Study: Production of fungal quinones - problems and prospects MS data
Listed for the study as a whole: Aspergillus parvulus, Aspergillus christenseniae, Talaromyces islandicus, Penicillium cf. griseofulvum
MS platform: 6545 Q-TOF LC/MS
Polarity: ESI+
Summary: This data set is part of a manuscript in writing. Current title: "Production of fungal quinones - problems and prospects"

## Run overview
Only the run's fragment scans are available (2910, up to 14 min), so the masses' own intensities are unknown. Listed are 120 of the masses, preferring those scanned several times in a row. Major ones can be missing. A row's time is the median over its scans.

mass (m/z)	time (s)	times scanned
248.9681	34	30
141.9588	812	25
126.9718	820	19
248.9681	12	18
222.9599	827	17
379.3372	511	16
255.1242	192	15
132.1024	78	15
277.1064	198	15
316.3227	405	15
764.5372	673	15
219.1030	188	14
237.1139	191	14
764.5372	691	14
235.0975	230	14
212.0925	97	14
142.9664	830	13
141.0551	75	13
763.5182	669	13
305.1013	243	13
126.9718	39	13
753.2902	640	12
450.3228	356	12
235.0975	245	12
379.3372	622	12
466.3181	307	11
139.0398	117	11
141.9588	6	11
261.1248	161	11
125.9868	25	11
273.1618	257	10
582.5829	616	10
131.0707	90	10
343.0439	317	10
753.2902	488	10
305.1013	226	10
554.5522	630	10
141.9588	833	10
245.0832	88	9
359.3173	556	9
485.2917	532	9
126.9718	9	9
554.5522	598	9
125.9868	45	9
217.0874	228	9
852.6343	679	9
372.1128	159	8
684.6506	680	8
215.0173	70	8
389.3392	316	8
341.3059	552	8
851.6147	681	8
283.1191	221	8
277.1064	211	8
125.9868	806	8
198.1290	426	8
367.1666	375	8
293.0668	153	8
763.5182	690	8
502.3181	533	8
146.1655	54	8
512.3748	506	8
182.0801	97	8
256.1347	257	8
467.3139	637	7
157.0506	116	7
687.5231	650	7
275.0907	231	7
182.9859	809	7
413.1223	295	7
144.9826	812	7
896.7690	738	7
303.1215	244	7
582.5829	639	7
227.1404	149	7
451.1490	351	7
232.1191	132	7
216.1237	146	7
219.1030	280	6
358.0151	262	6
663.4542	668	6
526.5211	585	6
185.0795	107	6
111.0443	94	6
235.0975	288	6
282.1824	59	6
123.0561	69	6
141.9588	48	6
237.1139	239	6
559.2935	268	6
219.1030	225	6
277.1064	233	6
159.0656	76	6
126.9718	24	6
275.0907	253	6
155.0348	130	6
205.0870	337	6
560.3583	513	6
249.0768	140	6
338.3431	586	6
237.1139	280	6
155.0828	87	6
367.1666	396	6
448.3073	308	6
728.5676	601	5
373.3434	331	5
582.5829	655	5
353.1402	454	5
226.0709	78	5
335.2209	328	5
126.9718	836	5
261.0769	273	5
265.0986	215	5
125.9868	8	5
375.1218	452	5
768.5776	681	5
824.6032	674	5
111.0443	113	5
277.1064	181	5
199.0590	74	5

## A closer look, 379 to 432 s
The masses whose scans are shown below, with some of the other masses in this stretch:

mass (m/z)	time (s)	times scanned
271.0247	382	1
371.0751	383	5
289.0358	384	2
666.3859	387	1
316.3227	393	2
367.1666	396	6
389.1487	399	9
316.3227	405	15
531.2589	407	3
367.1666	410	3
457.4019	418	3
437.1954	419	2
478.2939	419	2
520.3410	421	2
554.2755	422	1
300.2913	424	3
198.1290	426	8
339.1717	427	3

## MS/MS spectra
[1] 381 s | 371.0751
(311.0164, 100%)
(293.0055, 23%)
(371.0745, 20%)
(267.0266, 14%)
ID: Ion C17H16NaO8+, likely [M+Na]+ of C17H16O8; structure open. (p = 0.82).
Fragment ions: 371.0745 = C17H16NaO8+ (precursor); 311.0164 = C14H8NaO7+ (loss of C3H8O)

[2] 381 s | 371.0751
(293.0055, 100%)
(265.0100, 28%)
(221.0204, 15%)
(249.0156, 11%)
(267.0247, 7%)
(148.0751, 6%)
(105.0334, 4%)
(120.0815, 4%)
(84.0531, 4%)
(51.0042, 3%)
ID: Ion C17H16NaO8+, likely [M+Na]+ of C17H16O8; structure open. A better scan would help confirm this. (p = 0.76).
Fragment ions: 267.0247 = C13H8NaO5+ (loss of C4H8O3); 105.0334 = C7H5O+

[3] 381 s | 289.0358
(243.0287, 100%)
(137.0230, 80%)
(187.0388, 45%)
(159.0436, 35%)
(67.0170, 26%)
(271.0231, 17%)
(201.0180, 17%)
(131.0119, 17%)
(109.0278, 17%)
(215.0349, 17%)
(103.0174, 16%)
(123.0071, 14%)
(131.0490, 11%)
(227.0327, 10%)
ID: The ion is C14H9O7+. (p = 1.00).
Fragment ions: 243.0287 = C13H7O5+ (loss of CH2O2); 227.0327 = C13H7O4+ (loss of CH2O3); 187.0388 = C11H7O3+ (loss of C3H2O4); 159.0436 = C10H7O2+ (loss of C4H2O5); 137.0230 = C7H5O3+ (loss of C7H4O4); 109.0278 = C6H5O2+ (loss of C8H4O5); 67.0170 = C4H3O+

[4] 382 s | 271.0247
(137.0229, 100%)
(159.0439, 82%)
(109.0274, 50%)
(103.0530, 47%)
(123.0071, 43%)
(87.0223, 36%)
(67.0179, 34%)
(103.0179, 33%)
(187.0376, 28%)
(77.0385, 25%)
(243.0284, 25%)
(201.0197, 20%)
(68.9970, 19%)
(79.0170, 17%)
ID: The ion is C14H7O6+. This ion alone may not settle the call.

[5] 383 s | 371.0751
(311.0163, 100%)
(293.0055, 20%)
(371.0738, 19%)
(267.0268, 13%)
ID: Ion C17H16NaO8+, likely [M+Na]+ of C17H16O8; structure open. (p = 0.82).
Fragment ions: 371.0738 = C17H16NaO8+ (precursor); 311.0163 = C14H8NaO7+ (loss of C3H8O)

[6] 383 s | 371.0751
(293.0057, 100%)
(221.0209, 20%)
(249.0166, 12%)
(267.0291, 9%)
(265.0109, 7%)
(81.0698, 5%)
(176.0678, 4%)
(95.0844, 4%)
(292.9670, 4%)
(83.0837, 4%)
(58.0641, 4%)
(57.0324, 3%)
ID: Ion C17H16NaO8+, likely [M+Na]+ of C17H16O8; structure open. A better scan would help confirm this. (p = 0.76).
Fragment ions: 95.0844 = C7H11+; 81.0698 = C6H9+

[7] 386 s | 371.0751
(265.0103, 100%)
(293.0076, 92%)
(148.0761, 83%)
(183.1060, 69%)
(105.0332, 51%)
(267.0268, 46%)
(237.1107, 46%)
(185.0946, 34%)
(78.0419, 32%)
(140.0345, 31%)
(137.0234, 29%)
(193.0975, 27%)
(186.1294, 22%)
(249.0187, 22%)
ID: Best ion formula, uncertain: C17H16NaO8+. A better scan would help confirm this.

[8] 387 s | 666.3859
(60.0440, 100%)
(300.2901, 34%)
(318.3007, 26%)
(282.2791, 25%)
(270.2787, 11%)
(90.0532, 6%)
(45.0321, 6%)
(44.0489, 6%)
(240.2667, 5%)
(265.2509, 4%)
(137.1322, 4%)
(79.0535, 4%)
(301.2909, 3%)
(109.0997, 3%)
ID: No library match. No confident formula. Low-mass fragments fit 60.0440 C2H6NO+, 44.0489 C2H6N+.

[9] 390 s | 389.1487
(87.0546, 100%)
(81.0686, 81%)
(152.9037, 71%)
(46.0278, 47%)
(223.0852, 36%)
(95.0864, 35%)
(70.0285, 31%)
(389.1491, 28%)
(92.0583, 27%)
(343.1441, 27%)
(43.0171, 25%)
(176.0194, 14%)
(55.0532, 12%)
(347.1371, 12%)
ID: Ion C21H22N2NaO4+, likely [M+Na]+ of C21H22N2O4; structure open. This ion alone may not settle the call. (p = 0.74).
Fragment ions: 389.1491 = C21H22N2NaO4+ (precursor); 223.0852 = C14H11N2O+ (loss of C7H11NaO3); 176.0194 = C6H5N2NaO3+•; 87.0546 = C3H7N2O+; 81.0686 = C6H9+; 70.0285 = C3H4NO+; 55.0532 = C4H7+; 46.0278 = CH4NO+; 43.0171 = C2H3O+

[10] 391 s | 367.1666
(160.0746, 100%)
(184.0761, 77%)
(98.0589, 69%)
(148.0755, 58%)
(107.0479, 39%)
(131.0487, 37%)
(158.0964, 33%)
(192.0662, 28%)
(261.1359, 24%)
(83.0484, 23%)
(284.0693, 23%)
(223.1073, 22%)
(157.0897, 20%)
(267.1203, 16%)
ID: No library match. Formula candidates: C13H27N4O6S+, score 0.13. Low-mass fragments fit 158.0964 C11H12N+.

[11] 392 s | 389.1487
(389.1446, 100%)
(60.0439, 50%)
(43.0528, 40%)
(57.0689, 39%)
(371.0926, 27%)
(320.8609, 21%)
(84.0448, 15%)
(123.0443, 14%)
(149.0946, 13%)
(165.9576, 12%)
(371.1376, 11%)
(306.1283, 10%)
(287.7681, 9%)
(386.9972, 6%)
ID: The ion is C21H22N2NaO4+. This ion alone may not settle the call.

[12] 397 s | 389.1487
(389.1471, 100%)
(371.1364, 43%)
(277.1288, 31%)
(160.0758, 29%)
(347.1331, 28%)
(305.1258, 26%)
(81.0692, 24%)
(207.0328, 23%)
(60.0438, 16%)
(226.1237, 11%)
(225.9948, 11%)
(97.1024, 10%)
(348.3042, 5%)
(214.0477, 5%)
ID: Best ion formula, uncertain: C21H22N2NaO4+. This ion alone may not settle the call. (p = 0.52).
Fragment ions: 389.1471 = C21H22N2NaO4+ (precursor); 371.1364 = C21H20N2NaO3+ (loss of H2O); 277.1288 = C16H18N2NaO+ (loss of C5H4O3); 214.0477 = C10H9NNaO3+ (loss of C11H13NO); 160.0758 = C10H10NO+; 81.0692 = C6H9+; 60.0438 = C2H6NO+

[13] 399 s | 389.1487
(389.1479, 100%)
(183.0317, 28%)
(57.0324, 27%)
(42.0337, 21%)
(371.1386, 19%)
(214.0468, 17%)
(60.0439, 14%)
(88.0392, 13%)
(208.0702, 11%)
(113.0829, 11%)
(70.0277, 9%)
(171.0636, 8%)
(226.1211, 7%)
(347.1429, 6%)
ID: Ion C21H22N2NaO4+, likely [M+Na]+ of C21H22N2O4; structure open. This ion alone may not settle the call. (p = 0.87).
Fragment ions: 389.1479 = C21H22N2NaO4+ (precursor); 226.1211 = C15H16NO+ (loss of C6H6NNaO3); 214.0468 = C10H9NNaO3+ (loss of C11H13NO); 171.0636 = C8H11O4+; 88.0392 = C3H6NO2+; 70.0277 = C3H4NO+; 60.0439 = C2H6NO+; 57.0324 = C3H5O+; 42.0337 = C2H4N+

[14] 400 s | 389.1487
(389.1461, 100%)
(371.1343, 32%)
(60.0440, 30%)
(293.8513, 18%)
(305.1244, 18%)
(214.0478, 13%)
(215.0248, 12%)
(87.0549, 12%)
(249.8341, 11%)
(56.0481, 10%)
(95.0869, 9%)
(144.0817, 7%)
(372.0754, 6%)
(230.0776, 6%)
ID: Ion C21H22N2NaO4+, likely [M+Na]+ of C21H22N2O4; structure open. This ion alone may not settle the call. (p = 0.75).
Fragment ions: 389.1461 = C21H22N2NaO4+ (precursor); 371.1343 = C21H20N2NaO3+ (loss of H2O); 305.1244 = C17H18N2NaO2+ (loss of C4H4O2); 230.0776 = C11H13NNaO3+ (loss of C10H9NO); 214.0478 = C10H9NNaO3+ (loss of C11H13NO); 87.0549 = C3H7N2O+; 60.0440 = C2H6NO+

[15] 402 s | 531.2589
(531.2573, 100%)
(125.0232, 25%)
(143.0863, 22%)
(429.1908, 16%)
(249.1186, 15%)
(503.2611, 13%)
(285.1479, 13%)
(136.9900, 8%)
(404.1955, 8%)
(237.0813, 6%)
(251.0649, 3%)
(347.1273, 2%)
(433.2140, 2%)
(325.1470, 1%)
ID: Best ion formula, uncertain: C27H40NaO9+. A better scan would help confirm this. (p = 0.79).
Fragment ions: 531.2573 = C27H40NaO9+ (precursor); 503.2611 = C26H40NaO8+ (loss of CO); 429.1908 = C24H29O7+; 325.1470 = C13H25O9+; 285.1479 = C18H21O3+; 125.0232 = C6H5O3+

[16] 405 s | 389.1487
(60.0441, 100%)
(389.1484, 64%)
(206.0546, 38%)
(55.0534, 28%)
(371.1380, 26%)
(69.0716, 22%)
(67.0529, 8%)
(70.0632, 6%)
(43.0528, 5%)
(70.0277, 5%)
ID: Ion C21H22N2NaO4+, likely [M+Na]+ of C21H22N2O4; structure open. This ion alone may not settle the call. (p = 0.86).
Fragment ions: 389.1484 = C21H22N2NaO4+ (precursor); 206.0546 = C9H11NaO4+•; 70.0277 = C3H4NO+; 60.0441 = C2H6NO+; 55.0534 = C4H7+

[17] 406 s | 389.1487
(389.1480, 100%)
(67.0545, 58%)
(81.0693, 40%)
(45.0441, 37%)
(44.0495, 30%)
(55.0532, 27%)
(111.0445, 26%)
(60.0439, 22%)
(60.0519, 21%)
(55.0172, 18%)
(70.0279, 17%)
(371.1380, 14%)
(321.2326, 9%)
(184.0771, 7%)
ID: Ion C21H22N2NaO4+, likely [M+Na]+ of C21H22N2O4; structure open. This ion alone may not settle the call. (p = 0.71).
Fragment ions: 389.1480 = C21H22N2NaO4+ (precursor); 111.0445 = C6H7O2+; 81.0693 = C6H9+; 70.0279 = C3H4NO+; 67.0545 = C5H7+; 60.0439 = C2H6NO+; 55.0532 = C4H7+; 55.0172 = C3H3O+; 44.0495 = C2H6N+

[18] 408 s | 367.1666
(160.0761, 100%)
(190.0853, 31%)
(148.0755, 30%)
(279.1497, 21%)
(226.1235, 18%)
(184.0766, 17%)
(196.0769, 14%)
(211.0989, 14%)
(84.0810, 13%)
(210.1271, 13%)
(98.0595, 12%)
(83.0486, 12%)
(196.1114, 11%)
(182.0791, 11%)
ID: Ion C21H23N2O4+, likely [M+H]+ of C21H22N2O4; structure open. (p = 0.80).
Fragment ions: 279.1497 = C18H19N2O+ (loss of C3H4O3); 211.0989 = C14H13NO+•; 210.1271 = C15H16N+ (loss of C6H7NO4); 196.1114 = C14H14N+ (loss of C7H9NO4); 190.0853 = C11H12NO2+ (loss of C10H11NO2); 160.0761 = C10H10NO+; 148.0755 = C9H10NO+; 98.0595 = C5H8NO+; 84.0810 = C5H10N+; 83.0486 = C5H7O+

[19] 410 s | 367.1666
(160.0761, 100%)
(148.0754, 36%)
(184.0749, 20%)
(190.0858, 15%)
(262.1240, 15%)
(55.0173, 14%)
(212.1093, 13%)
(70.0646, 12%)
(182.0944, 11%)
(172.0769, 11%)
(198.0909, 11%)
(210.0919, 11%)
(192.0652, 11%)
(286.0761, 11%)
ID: Ion C21H23N2O4+, likely [M+H]+ of C21H22N2O4; structure open. (p = 0.79).
Fragment ions: 198.0909 = C13H12NO+ (loss of C8H11NO3); 192.0652 = C10H10NO3+ (loss of C11H13NO); 190.0858 = C11H12NO2+ (loss of C10H11NO2); 184.0749 = C12H10NO+ (loss of C9H13NO3); 160.0761 = C10H10NO+; 148.0754 = C9H10NO+; 70.0646 = C4H8N+; 55.0173 = C3H3O+

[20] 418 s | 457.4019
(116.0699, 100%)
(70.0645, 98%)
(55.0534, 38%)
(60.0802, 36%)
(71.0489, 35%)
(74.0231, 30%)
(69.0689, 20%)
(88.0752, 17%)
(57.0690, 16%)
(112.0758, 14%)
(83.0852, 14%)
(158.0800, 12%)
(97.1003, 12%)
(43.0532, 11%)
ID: Best ion formula, uncertain: C26H53N2O4+. (p = 0.56).
Fragment ions: 158.0800 = C7H12NO3+; 116.0699 = C5H10NO2+; 112.0758 = C6H10NO+; 97.1003 = C7H13+; 88.0752 = C4H10NO+; 83.0852 = C6H11+; 74.0231 = C2H4NO2+; 71.0489 = C4H7O+; 70.0645 = C4H8N+; 69.0689 = C5H9+; 60.0802 = C3H10N+; 57.0690 = C4H9+; 55.0534 = C4H7+; 43.0532 = C3H7+

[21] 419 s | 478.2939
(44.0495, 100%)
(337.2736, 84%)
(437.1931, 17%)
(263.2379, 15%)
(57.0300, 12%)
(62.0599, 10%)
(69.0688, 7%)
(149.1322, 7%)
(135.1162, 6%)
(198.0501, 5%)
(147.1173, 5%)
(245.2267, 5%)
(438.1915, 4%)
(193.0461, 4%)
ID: Level 3: LPE 18:2 | C23H44NO7P | [M+H]+. The chain is known only by its carbons and double bonds.
Fragment ions: 337.2736 = C21H37O3+ (loss of C2H8NO4P); 245.2267 = C18H29+; 149.1322 = C11H17+; 147.1173 = C11H15+; 135.1162 = C10H15+; 69.0688 = C5H9+; 62.0599 = C2H8NO+; 44.0495 = C2H6N+

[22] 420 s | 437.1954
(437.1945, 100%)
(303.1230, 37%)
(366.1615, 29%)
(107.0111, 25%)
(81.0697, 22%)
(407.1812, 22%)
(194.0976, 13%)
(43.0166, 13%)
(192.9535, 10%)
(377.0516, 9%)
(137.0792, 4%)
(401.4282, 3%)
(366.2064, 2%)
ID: Best ion formula, uncertain: C24H30NaO6+. A better scan would help confirm this.

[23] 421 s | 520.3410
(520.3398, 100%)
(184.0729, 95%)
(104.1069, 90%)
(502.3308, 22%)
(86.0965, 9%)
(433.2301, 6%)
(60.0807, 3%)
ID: Fragments are those of a lysophosphatidylcholine. Mass fits LPC 18:2, C26H50NO7P, as [M+H]+.
Fragment ions: 520.3398 = C26H51NO7P+ (precursor); 184.0729 = C5H15NO4P+; 104.1069 = C5H14NO+; 86.0965 = C5H12N+

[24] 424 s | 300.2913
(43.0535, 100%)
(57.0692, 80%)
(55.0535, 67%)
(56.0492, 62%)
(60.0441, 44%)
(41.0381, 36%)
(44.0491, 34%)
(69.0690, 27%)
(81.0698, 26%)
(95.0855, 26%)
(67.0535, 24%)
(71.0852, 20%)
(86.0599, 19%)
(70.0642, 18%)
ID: Ion C18H38NO2+, likely [M+H]+ of C18H37NO2; structure open. (p = 0.89).
Fragment ions: 95.0855 = C7H11+; 86.0599 = C4H8NO+; 81.0698 = C6H9+; 71.0852 = C5H11+; 70.0642 = C4H8N+; 69.0690 = C5H9+; 67.0535 = C5H7+; 60.0441 = C2H6NO+; 57.0692 = C4H9+; 56.0492 = C3H6N+; 55.0535 = C4H7+; 44.0491 = C2H6N+; 43.0535 = C3H7+; 41.0381 = C3H5+

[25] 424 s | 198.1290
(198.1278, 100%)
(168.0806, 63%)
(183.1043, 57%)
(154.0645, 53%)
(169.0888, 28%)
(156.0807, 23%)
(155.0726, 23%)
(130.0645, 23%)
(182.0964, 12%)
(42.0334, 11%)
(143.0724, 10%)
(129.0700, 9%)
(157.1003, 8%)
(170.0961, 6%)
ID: The ion is C14H16N+. (p = 0.99).
Fragment ions: 198.1278 = C14H16N+ (precursor); 183.1043 = C13H13N+•; 182.0964 = C13H12N+ (loss of CH4); 170.0961 = C12H12N+ (loss of C2H4); 169.0888 = C12H11N+•; 168.0806 = C12H10N+ (loss of C2H6); 157.1003 = C12H13+ (loss of C2H3N); 156.0807 = C11H10N+ (loss of C3H6); 155.0726 = C11H9N+•; 154.0645 = C11H8N+ (loss of C3H8); 143.0724 = C10H9N+•; 130.0645 = C9H8N+ (loss of C5H8); 129.0700 = C10H9+ (loss of C4H7N); 42.0334 = C2H4N+ (loss of C12H12)

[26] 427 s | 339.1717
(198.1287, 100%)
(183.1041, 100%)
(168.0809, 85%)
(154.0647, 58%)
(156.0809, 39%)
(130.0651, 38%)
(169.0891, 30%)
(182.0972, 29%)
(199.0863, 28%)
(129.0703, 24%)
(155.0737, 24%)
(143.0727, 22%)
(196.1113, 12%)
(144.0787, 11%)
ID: Ion C20H23N2O3+, likely [M+H]+ of C20H22N2O3; structure open. (p = 0.98).
Fragment ions: 199.0863 = C12H11N2O+ (loss of C8H12O2); 196.1113 = C14H14N+ (loss of C6H9NO3); 183.1041 = C13H13N+•; 168.0809 = C12H10N+ (loss of C8H13NO3); 156.0809 = C11H10N+ (loss of C9H13NO3); 154.0647 = C11H8N+ (loss of C9H15NO3); 143.0727 = C10H9N+•; 130.0651 = C9H8N+; 129.0703 = C10H9+

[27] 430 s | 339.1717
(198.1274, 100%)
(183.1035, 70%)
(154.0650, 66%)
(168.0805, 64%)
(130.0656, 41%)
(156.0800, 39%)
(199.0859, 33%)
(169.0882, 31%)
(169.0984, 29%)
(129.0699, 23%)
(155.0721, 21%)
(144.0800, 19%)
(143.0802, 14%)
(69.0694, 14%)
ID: Ion C20H23N2O3+, likely [M+H]+ of C20H22N2O3; structure open. (p = 0.96).
Fragment ions: 199.0859 = C12H11N2O+ (loss of C8H12O2); 198.1274 = C14H16N+ (loss of C6H7NO3); 183.1035 = C13H13N+•; 169.0882 = C12H11N+•; 168.0805 = C12H10N+ (loss of C8H13NO3); 156.0800 = C11H10N+ (loss of C9H13NO3); 155.0721 = C11H9N+•; 154.0650 = C11H8N+ (loss of C9H15NO3); 144.0800 = C10H10N+ (loss of C10H13NO3); 143.0802 = C6H11N2O2+ (loss of C14H12O); 130.0656 = C9H8N+; 129.0699 = C10H9+; 69.0694 = C5H9+

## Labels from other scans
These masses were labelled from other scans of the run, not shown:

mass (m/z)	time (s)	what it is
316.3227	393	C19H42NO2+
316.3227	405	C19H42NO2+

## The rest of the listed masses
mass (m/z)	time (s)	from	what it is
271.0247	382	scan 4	probably C14H7O6+
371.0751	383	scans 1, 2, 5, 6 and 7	probably C17H16O8 [M+Na]+
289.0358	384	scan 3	C14H9O7+
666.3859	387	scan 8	unassigned
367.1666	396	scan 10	unassigned
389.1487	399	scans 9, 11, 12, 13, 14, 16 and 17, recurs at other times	probably C21H22N2O4 [M+Na]+ (perhaps background, or a peak's tail)
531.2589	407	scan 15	tentatively C27H40NaO9+
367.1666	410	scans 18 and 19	probably C21H22N2O4 [M+H]+
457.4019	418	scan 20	tentatively C26H53N2O4+
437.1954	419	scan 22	tentatively C24H30NaO6+
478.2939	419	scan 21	LPE 18:2, C23H44NO7P [M+H]+
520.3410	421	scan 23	LPC 18:2, C26H50NO7P [M+H]+
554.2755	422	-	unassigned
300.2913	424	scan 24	probably C18H37NO2 [M+H]+
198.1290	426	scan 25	C14H16N+
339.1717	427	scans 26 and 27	probably C20H22N2O3 [M+H]+